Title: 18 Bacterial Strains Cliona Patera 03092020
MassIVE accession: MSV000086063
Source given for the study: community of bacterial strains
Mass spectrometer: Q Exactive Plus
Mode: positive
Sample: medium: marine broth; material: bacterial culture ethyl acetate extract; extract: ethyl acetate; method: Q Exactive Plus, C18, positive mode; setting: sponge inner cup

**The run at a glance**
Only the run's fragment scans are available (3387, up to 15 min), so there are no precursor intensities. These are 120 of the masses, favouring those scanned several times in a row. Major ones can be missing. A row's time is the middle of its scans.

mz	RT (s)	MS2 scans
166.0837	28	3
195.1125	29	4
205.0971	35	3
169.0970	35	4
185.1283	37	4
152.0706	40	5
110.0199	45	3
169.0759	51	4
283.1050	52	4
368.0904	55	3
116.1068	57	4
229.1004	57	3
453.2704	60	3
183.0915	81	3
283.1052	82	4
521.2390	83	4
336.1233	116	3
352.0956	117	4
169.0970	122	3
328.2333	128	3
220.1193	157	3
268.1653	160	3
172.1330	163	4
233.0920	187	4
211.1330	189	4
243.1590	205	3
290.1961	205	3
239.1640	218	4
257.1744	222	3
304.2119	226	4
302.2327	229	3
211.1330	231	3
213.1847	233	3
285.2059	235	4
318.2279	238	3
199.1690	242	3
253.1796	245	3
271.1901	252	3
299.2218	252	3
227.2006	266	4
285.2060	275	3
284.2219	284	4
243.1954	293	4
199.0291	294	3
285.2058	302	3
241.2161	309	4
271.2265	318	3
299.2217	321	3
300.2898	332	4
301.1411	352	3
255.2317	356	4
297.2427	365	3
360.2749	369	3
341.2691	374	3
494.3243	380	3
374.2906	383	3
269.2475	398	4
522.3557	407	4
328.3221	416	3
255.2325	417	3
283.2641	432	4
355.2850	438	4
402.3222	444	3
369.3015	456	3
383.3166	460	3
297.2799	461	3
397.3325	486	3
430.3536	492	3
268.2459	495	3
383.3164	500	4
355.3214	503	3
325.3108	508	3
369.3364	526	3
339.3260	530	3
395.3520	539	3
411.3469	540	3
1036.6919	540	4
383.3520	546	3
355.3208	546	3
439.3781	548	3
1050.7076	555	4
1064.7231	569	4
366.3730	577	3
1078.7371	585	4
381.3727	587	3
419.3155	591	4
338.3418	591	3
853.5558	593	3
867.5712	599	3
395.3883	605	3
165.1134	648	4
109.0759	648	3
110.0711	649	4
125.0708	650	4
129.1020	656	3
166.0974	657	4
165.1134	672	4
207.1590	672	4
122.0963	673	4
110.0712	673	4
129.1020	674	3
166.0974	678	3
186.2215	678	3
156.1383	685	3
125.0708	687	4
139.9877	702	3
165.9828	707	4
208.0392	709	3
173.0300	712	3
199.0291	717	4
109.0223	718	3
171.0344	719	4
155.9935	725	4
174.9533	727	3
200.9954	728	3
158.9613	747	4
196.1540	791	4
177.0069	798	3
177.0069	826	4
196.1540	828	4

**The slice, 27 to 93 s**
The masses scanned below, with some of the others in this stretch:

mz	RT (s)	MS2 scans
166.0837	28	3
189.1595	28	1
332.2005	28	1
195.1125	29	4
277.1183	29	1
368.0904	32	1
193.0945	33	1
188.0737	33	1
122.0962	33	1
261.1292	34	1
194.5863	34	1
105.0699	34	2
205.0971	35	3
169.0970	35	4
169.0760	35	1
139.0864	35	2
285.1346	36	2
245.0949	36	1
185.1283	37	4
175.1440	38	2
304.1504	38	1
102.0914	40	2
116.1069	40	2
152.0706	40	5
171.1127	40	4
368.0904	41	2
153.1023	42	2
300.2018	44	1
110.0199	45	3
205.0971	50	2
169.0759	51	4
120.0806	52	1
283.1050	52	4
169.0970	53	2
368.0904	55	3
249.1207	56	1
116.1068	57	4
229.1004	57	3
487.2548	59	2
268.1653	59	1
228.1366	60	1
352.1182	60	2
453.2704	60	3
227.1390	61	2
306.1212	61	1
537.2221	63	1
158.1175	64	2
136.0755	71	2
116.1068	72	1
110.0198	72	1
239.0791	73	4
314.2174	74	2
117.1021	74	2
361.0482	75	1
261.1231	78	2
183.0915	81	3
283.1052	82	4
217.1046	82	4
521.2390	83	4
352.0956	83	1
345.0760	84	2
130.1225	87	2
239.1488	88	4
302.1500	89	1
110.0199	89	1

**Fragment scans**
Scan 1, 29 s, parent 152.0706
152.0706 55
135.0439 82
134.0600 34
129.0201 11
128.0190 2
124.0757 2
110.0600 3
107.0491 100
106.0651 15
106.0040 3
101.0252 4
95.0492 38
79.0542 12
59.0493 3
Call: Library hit: Norepinephrine; C8H11NO3; [M+H-H2O]+; NCC(O)c1ccc(O)c(O)c1.
Peaks: 79.0542 C6H7+ loss of C2H3NO2; 95.0492 C6H7O+ loss of C2H3NO; 106.0651 C7H8N+ loss of CH2O2; 107.0491 C7H7O+ loss of CH3NO; 134.0600 C8H8NO+ loss of H2O; 135.0439 C8H7O2+ loss of NH3; 152.0706 precursor

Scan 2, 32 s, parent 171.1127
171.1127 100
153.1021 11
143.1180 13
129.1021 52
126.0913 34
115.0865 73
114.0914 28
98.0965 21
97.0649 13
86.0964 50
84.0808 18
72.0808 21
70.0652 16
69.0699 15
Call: Composition C8H15N2O2+; not identified further. Estimated probability 1.00.
Peaks: 69.0699 C5H9+; 70.0652 C4H8N+; 72.0808 C4H10N+ loss of C4H5NO2; 84.0808 C5H10N+ loss of C3H5NO2; 86.0964 C5H12N+ loss of C3H3NO2; 97.0649 C6H9O+ loss of C2H6N2O; 98.0965 C6H12N+ loss of C2H3NO2; 114.0914 C6H12NO+ loss of C2H3NO; 115.0865 C5H11N2O+ loss of C3H4O; 126.0913 C7H12NO+ loss of CH3NO; 129.1021 C6H13N2O+ loss of C2H2O; 143.1180 C7H15N2O+ loss of CO; 153.1021 C8H13N2O+ loss of H2O; 171.1127 precursor

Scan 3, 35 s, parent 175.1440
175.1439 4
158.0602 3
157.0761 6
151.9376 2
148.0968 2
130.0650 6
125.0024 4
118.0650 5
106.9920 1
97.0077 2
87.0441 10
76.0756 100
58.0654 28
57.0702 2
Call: C8H19N2O2+; most likely C8H18N2O2 as [M+H]+. No structure assigned. Estimated probability 0.90.
Peaks: 58.0654 C3H8N+; 76.0756 C3H10NO+ loss of C5H9NO; 87.0441 C4H7O2+ loss of C4H12N2; 175.1439 precursor

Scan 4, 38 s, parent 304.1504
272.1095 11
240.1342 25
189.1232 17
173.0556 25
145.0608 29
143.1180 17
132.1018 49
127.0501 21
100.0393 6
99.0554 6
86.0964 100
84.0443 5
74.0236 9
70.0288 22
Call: C12H22N3O6+; most likely C12H21N3O6 as [M+H]+. No structure assigned. Estimated probability 0.98. Class: Polypeptides.
Candidates for C12H21N3O6 [M+H]+, with the chance of each: Asp-Gly-Leu, CC(C)CC(NC(=O)CNC(=O)C(N)CC(=O)O)C(=O)O 16%; Asp-Gly-Ile, CCC(C)C(NC(=O)CNC(=O)C(N)CC(=O)O)C(=O)O 9%; something else 75%
Peaks: 70.0288 C3H4NO+; 74.0236 C2H4NO2+; 84.0443 C4H6NO+; 86.0964 C5H12N+; 99.0554 C4H7N2O+; 100.0393 C4H6NO2+; 127.0501 C5H7N2O2+; 132.1018 C6H14NO2+; 143.1180 C7H15N2O+; 145.0608 C5H9N2O3+; 173.0556 C6H9N2O4+; 189.1232 C8H17N2O3+; 240.1342 C11H18N3O3+ loss of CH2O2 + H2O

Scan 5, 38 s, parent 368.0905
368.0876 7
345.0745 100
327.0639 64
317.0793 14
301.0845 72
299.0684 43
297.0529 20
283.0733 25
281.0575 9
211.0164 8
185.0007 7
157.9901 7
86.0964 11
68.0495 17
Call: Fragments with one fitting formula: 86.0964 C5H12N+, 68.0495 C4H6N+. Formula: undetermined. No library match.

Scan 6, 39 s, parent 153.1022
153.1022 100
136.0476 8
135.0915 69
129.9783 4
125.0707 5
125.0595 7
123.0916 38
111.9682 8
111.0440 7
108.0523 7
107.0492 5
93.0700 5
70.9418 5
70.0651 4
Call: Composition C8H13N2O+; not identified further. Estimated probability 0.98.
Peaks: 70.0651 C4H8N+ loss of C4H5NO; 93.0700 C7H9+ loss of CH4N2O; 107.0492 C7H7O+ loss of CH6N2; 123.0916 C7H11N2+ loss of CH2O; 125.0707 C6H9N2O+ loss of C2H4; 135.0915 C8H11N2+ loss of H2O; 153.1022 precursor

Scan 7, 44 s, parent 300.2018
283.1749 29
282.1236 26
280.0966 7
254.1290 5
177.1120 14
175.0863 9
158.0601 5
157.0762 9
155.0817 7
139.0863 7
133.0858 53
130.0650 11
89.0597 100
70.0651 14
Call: Hexaethylene glycol, OCCOCCOCCOCCOCCOCCO; C12H26O7, [M+NH4]+. No standard was run. Estimated probability 0.92. Class: Organooxygen compounds.
Candidates for C12H26O7 [M+NH4]+, with the chance of each: Hexaethylene glycol, OCCOCCOCCOCCOCCOCCO 92%; something else 8%
Peaks: 89.0597 C4H9O2+ (piece *CCOCCO); 133.0858 C6H13O3+ (piece *CCOCCOCCO); 283.1749 C12H27O7+ loss of NH3

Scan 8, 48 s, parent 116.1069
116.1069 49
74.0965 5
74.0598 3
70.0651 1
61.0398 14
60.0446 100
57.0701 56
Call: Composition C6H14NO+; not identified further. Estimated probability 1.00.
Peaks: 57.0701 C4H9+ loss of C2H5NO; 60.0446 C2H6NO+ loss of C4H8; 74.0965 C4H12N+ loss of C2H2O; 116.1069 precursor

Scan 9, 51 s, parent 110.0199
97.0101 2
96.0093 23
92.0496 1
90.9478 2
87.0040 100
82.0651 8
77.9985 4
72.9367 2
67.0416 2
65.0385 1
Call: Reads as inorganic or metal-containing ion. A better scan would help confirm this. Estimated probability 0.90.

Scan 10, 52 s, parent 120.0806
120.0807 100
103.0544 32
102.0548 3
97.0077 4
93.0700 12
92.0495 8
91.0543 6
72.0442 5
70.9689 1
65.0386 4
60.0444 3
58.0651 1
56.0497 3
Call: Composition C8H10N+; not identified further. Estimated probability 1.00.
Peaks: 56.0497 C3H6N+ loss of C5H4; 65.0386 C5H5+ loss of C3H5N; 91.0543 C7H7+ loss of CH3N; 92.0495 C6H6N+ loss of C2H4; 93.0700 C7H9+ loss of HCN; 103.0544 C8H7+ loss of NH3; 120.0807 precursor

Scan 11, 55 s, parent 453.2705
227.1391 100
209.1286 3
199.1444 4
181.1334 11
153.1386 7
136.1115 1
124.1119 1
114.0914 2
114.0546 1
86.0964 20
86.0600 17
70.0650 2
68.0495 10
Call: Composition C22H37N4O6+; not identified further. Estimated probability 1.00.
Peaks: 68.0495 C4H6N+; 86.0600 C4H8NO+; 86.0964 C5H12N+; 153.1386 C9H17N2+; 181.1334 C10H17N2O+; 227.1391 C11H19N2O3+

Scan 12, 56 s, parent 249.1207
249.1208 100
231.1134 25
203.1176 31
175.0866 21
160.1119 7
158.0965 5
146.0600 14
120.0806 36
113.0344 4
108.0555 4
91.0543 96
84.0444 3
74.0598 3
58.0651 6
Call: Tentatively cyclo(L-Leu-L-4-Hyp), CC(C)CC1NC(=O)C2CC(O)CN2C1=O or a related isomer (C11H18N2O3, [M+Na]+). Estimated probability 0.66. Class: Carboxylic acids and derivatives. Another ion of the same compound would help confirm this.
Peaks: 58.0651 C3H8N+; 91.0543 C7H7+; 120.0806 C8H10N+; 146.0600 C9H8NO+; 158.0965 C11H12N+; 160.1119 C11H14N+; 175.0866 C10H11N2O+; 249.1208 precursor

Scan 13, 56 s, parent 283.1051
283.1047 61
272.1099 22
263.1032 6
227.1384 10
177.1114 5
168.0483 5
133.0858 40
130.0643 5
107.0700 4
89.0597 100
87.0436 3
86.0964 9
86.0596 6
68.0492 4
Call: Tentatively cyclo(Phe-4-Hyp), O=C1C(Cc2ccccc2)N=C(O)C2CC(O)CN12 (C14H16N2O3, [M+Na]+). Another ion of the same compound would help confirm this. Estimated probability 0.67.
Peaks: 86.0596 C4H8NO+; 86.0964 C5H12N+; 130.0643 C9H8N+; 283.1047 precursor

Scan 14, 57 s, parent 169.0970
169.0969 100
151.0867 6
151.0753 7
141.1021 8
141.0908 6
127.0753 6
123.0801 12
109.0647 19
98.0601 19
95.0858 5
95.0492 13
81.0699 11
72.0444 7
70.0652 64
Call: Composition C8H13N2O2+; not identified further. Estimated probability 0.99.
Peaks: 70.0652 C4H8N+ loss of C4H5NO2; 72.0444 C3H6NO+ loss of C5H7NO; 81.0699 C6H9+ loss of C2H4N2O2; 95.0492 C6H7O+ loss of C2H6N2O; 95.0858 C7H11+ loss of CH2N2O2; 98.0601 C5H8NO+ loss of C3H5NO; 109.0647 C7H9O+ loss of CH4N2O; 127.0753 C7H11O2+ loss of CH2N2; 141.1021 C7H13N2O+ loss of CO; 151.0867 C8H11N2O+ loss of H2O; 169.0969 precursor

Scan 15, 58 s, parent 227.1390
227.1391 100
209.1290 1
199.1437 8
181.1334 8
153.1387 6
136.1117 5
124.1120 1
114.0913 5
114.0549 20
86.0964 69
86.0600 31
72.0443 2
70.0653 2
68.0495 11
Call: cyclo(L-Leu-L-4-Hyp), C11H18N2O3, [M+H]+, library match (level 2). SMILES C(C)(C)CC1NC(=O)C2CC(O)CN2C1=O Regioisomers cannot be ruled out by MS2.
Peaks: 68.0495 C4H6N+; 86.0600 C4H8NO+; 86.0964 C5H12N+; 114.0549 C5H8NO2+; 114.0913 C6H12NO+; 136.1117 C9H14N+ loss of C2H5NO3; 153.1387 C9H17N2+ loss of C2H2O3; 181.1334 C10H17N2O+ loss of CH2O2; 199.1437 C10H19N2O2+ loss of CO; 227.1391 precursor

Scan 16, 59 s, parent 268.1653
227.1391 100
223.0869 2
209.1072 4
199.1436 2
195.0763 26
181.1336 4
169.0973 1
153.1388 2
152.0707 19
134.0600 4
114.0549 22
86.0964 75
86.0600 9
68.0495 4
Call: Composition C13H22N3O3+; not identified further. Another ion of the same compound would help confirm this. Estimated probability 0.98.
Peaks: 68.0495 C4H6N+; 86.0600 C4H8NO+; 86.0964 C5H12N+; 114.0549 C5H8NO2+; 134.0600 C8H8NO+; 152.0707 C8H10NO2+; 195.0763 C9H11N2O3+ loss of C4H11N; 227.1391 C11H19N2O3+ loss of C2H3N

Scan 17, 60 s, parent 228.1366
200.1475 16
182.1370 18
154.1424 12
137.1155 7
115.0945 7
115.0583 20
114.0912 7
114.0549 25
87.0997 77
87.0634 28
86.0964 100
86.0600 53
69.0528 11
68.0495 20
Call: Fragments with one fitting formula: 114.0912 C6H12NO+, 86.0964 C5H12N+, 86.0600 C4H8NO+, 68.0495 C4H6N+. Often a marker: 86.0964 (leucine or isoleucine immonium); isomers are possible. Formula: undetermined. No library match.

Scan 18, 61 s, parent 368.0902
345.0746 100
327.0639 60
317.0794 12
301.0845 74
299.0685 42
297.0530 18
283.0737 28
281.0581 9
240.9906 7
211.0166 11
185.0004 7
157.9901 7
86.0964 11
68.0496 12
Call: Fragments with one fitting formula: 86.0964 C5H12N+, 68.0496 C4H6N+. Formula: undetermined. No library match.

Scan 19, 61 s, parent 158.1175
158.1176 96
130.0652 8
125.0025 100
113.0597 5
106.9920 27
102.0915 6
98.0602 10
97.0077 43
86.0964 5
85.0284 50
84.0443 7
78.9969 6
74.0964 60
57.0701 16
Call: C8H16NO2+; most likely C8H15NO2 as [M+H]+. No structure assigned.

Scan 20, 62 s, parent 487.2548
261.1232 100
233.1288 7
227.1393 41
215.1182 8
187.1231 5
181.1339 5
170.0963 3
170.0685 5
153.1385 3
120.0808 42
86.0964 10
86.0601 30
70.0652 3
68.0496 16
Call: Composition C25H35N4O6+; not identified further. Estimated probability 0.94. Class: Carboxylic acids and derivatives.
Peaks: 68.0496 C4H6N+; 86.0601 C4H8NO+; 86.0964 C5H12N+; 120.0808 C8H10N+; 181.1339 C10H17N2O+; 187.1231 C12H15N2+; 215.1182 C13H15N2O+; 227.1393 C11H19N2O3+; 233.1288 C13H17N2O2+; 261.1232 C14H17N2O3+

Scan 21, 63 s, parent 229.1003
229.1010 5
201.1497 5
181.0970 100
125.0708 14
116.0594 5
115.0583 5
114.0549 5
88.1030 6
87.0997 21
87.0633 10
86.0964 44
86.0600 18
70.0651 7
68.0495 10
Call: C10H17N2O2S+; most likely C10H16N2O2S as [M+H]+. No structure assigned. Estimated probability 0.97.
Candidates for C10H16N2O2S [M+H]+, with the chance of each: cyclo(methionylpropyl), CSCCC1NC(=O)C2CCCN2C1=O 40%; something else 60%
Peaks: 68.0495 C4H6N+; 70.0651 C4H8N+; 86.0600 C4H8NO+; 86.0964 C5H12N+; 114.0549 C5H8NO2+; 115.0583 C6H11S+; 125.0708 C6H9N2O+; 181.0970 C9H13N2O2+ loss of CH4S; 229.1010 precursor

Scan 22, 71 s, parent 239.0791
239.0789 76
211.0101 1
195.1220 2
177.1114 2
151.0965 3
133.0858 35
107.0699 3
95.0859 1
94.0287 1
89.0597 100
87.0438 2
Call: Tentatively N-Acetyl-beta-oxotryptamine, CC(=O)NCC(=O)c1c[nH]c2ccccc12 (C12H12N2O2, [M+Na]+). Another ion of the same compound would help confirm this. Estimated probability 0.66.

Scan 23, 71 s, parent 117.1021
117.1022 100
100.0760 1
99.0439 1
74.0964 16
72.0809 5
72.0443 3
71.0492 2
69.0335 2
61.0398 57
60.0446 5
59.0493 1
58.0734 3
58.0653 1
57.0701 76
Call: C5H13N2O+; most likely C5H12N2O as [M+H]+. No structure assigned. Estimated probability 0.99.
Candidates for C5H12N2O [M+H]+, with the chance of each: 2-methylpropylurea, CC(C)CNC(N)=O 17%; something else 83%
Peaks: 57.0701 C4H9+ loss of CH4N2O; 60.0446 C2H6NO+ loss of C3H7N; 72.0809 C4H10N+ loss of CH3NO; 74.0964 C4H12N+ loss of HNCO; 117.1022 precursor

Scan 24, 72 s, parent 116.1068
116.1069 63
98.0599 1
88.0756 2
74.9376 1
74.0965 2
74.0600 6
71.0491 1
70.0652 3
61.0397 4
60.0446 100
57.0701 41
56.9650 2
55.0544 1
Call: Tentative composition C6H14NO+. Estimated probability 0.79.
Candidates for C6H13NO [M+H]+, with the chance of each: N-(2-Methylpropyl)acetamide, CC(=O)NCC(C)C 11%; something else 89%
Peaks: 57.0701 C4H9+ loss of C2H5NO; 60.0446 C2H6NO+ loss of C4H8; 74.0600 C3H8NO+ loss of C3H6; 116.1069 precursor

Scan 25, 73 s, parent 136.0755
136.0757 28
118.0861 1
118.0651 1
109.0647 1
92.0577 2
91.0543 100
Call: Composition C8H10NO+; not identified further. Estimated probability 1.00.
Peaks: 91.0543 C7H7+ loss of CH3NO; 136.0757 precursor

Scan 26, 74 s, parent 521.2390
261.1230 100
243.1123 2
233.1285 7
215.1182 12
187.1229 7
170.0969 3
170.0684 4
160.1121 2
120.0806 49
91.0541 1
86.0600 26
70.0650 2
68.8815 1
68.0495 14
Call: Composition C28H33N4O6+; not identified further. Estimated probability 1.00.
Peaks: 68.0495 C4H6N+; 86.0600 C4H8NO+; 120.0806 C8H10N+; 187.1229 C12H15N2+; 215.1182 C13H15N2O+; 233.1285 C13H17N2O2+; 261.1230 C14H17N2O3+

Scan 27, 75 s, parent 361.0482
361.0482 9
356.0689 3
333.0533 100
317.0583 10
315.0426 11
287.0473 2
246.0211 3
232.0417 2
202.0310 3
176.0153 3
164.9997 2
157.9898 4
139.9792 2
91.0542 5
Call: Mass differences fit CO to 333.0533, CO2 to 317.0583, CH2O2 to 315.0426. Fragments with one fitting formula: 91.0542 C7H7+. Formula: undetermined. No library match.

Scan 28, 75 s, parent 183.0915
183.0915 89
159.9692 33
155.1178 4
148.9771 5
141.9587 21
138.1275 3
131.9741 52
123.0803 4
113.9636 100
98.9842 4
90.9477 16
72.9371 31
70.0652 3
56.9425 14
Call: Reads as inorganic or metal-containing ion. Estimated probability 0.80.

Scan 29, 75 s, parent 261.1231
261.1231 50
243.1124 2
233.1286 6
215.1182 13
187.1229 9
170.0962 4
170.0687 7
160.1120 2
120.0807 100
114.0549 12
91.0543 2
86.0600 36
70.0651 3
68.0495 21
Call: Composition C14H17N2O3+; not identified further. Estimated probability 1.00.
Peaks: 68.0495 C4H6N+; 86.0600 C4H8NO+; 114.0549 C5H8NO2+; 120.0807 C8H10N+; 187.1229 C12H15N2+ loss of C2H2O3; 215.1182 C13H15N2O+ loss of CH2O2; 233.1286 C13H17N2O2+ loss of CO; 261.1231 precursor

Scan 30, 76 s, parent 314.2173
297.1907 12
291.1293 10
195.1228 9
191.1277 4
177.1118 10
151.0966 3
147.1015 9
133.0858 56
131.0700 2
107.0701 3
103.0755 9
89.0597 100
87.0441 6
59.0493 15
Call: C13H32NO7+; most likely C13H28O7 as [M+NH4]+. No structure assigned. Estimated probability 0.99.
Peaks: 59.0493 C3H7O+; 87.0441 C4H7O2+; 89.0597 C4H9O2+; 103.0755 C5H11O2+; 133.0858 C6H13O3+; 147.1015 C7H15O3+; 195.1228 C8H19O5+; 297.1907 C13H29O7+ loss of NH3

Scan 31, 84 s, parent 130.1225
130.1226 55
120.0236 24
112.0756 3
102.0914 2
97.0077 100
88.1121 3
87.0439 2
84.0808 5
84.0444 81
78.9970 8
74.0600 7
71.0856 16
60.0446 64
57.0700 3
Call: C7H16NO+; most likely C7H15NO as [M+H]+. No structure assigned. Some main peaks are unassigned, so the spectrum may be mixed.

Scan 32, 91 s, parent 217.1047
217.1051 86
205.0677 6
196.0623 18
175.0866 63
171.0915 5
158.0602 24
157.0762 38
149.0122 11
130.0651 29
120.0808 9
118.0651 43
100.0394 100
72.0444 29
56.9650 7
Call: Fragments with one fitting formula: 120.0808 C8H10N+, 118.0651 C8H8N+, 72.0444 C3H6NO+. Formula: undetermined. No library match.

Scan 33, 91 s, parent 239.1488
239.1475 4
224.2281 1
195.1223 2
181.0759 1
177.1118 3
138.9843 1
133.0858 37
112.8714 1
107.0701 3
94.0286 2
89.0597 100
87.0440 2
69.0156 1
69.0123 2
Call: [M+H]+ of C10H22O6, probably pentaethylene glycol, OCCOCCOCCOCCOCCO. Estimated probability 0.89. Class: Organooxygen compounds.
Candidates for C10H22O6 [M+H]+, with the chance of each: pentaethylene glycol, OCCOCCOCCOCCOCCO 89%; something else 11%
Peaks: 89.0597 C4H9O2+ (piece *CCOCCO); 133.0858 C6H13O3+ (piece *CCOCCOCCO); 239.1475 precursor

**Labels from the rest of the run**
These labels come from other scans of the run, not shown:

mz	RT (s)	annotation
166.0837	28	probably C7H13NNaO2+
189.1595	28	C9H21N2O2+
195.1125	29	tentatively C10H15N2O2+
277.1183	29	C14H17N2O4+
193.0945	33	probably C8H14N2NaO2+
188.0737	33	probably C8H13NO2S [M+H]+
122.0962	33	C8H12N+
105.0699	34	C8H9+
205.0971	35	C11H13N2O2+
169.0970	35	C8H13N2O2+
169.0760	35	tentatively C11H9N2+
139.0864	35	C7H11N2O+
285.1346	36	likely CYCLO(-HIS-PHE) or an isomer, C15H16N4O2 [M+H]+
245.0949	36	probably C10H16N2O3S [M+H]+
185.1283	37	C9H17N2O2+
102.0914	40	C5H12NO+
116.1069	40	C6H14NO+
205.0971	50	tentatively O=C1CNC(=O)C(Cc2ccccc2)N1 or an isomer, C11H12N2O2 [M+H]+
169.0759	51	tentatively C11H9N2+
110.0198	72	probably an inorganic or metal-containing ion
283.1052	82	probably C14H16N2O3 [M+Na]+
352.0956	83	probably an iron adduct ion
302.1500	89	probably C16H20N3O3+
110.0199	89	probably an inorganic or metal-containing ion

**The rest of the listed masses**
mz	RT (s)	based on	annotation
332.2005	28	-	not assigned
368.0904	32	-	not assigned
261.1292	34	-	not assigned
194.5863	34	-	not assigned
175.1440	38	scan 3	probably C8H18N2O2 [M+H]+
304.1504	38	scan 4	probably C12H21N3O6 [M+H]+
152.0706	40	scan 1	putatively Norepinephrine, C8H11NO3 [M+H-H2O]+
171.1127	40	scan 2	C8H15N2O2+
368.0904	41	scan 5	not assigned
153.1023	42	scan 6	C8H13N2O+
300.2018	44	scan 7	Hexaethylene glycol, C12H26O7 [M+NH4]+, usually a lab contaminant
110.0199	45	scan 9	probably an inorganic or metal-containing ion
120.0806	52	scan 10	C8H10N+
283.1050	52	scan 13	tentatively cyclo(Phe-4-Hyp), C14H16N2O3 [M+Na]+
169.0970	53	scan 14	C8H13N2O2+
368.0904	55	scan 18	not assigned
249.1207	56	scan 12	tentatively cyclo(L-Leu-L-4-Hyp) or an isomer, C11H18N2O3 [M+Na]+
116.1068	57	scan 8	C6H14NO+
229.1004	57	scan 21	probably C10H16N2O2S [M+H]+
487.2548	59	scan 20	C25H35N4O6+
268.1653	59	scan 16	probably C13H22N3O3+
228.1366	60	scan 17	not assigned
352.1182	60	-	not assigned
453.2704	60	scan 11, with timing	probably [2M+H]+ of the molecule that gives 249.1207 (tentatively cyclo(L-Leu-L-4-Hyp) or an isomer)
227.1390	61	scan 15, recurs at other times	putatively cyclo(L-Leu-L-4-Hyp) or an isomer, C11H18N2O3 [M+H]+ (perhaps background, or a peak's tail)
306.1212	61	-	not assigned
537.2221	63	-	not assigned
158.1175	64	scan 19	probably C8H15NO2 [M+H]+
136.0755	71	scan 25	C8H10NO+
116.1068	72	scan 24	tentatively C6H14NO+
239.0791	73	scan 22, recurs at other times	tentatively N-Acetyl-beta-oxotryptamine, C12H12N2O2 [M+Na]+ (perhaps background, or a peak's tail)
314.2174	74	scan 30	probably C13H28O7 [M+NH4]+
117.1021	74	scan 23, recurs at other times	probably C5H12N2O [M+H]+ (perhaps background, or a peak's tail)
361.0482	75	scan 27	not assigned
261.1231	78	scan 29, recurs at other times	C14H17N2O3+ (perhaps background, or a peak's tail)
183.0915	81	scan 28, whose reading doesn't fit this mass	not assigned
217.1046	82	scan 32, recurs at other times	not assigned (perhaps background, or a peak's tail)
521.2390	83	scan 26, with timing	probably [2M+H]+ of the molecule that gives 283.1052 (C14H16N2O3)
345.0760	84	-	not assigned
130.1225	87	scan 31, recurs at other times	probably C7H15NO [M+H]+ (the spectrum may be mixed) (perhaps background, or a peak's tail)
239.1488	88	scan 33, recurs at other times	likely pentaethylene glycol, C10H22O6 [M+H]+, usually a lab contaminant (perhaps background, or a peak's tail)

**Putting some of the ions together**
- At 56 s, 2 masses probably come from one molecule, tentatively cyclo(L-Leu-L-4-Hyp) or an isomer (C11H18N2O3): 249.1207 [M+Na]+ and 453.2704 [2M+H]+.
- At 82 s, 2 masses probably come from one molecule, C14H16N2O3: 283.1052 [M+Na]+ and 521.2390 [2M+H]+.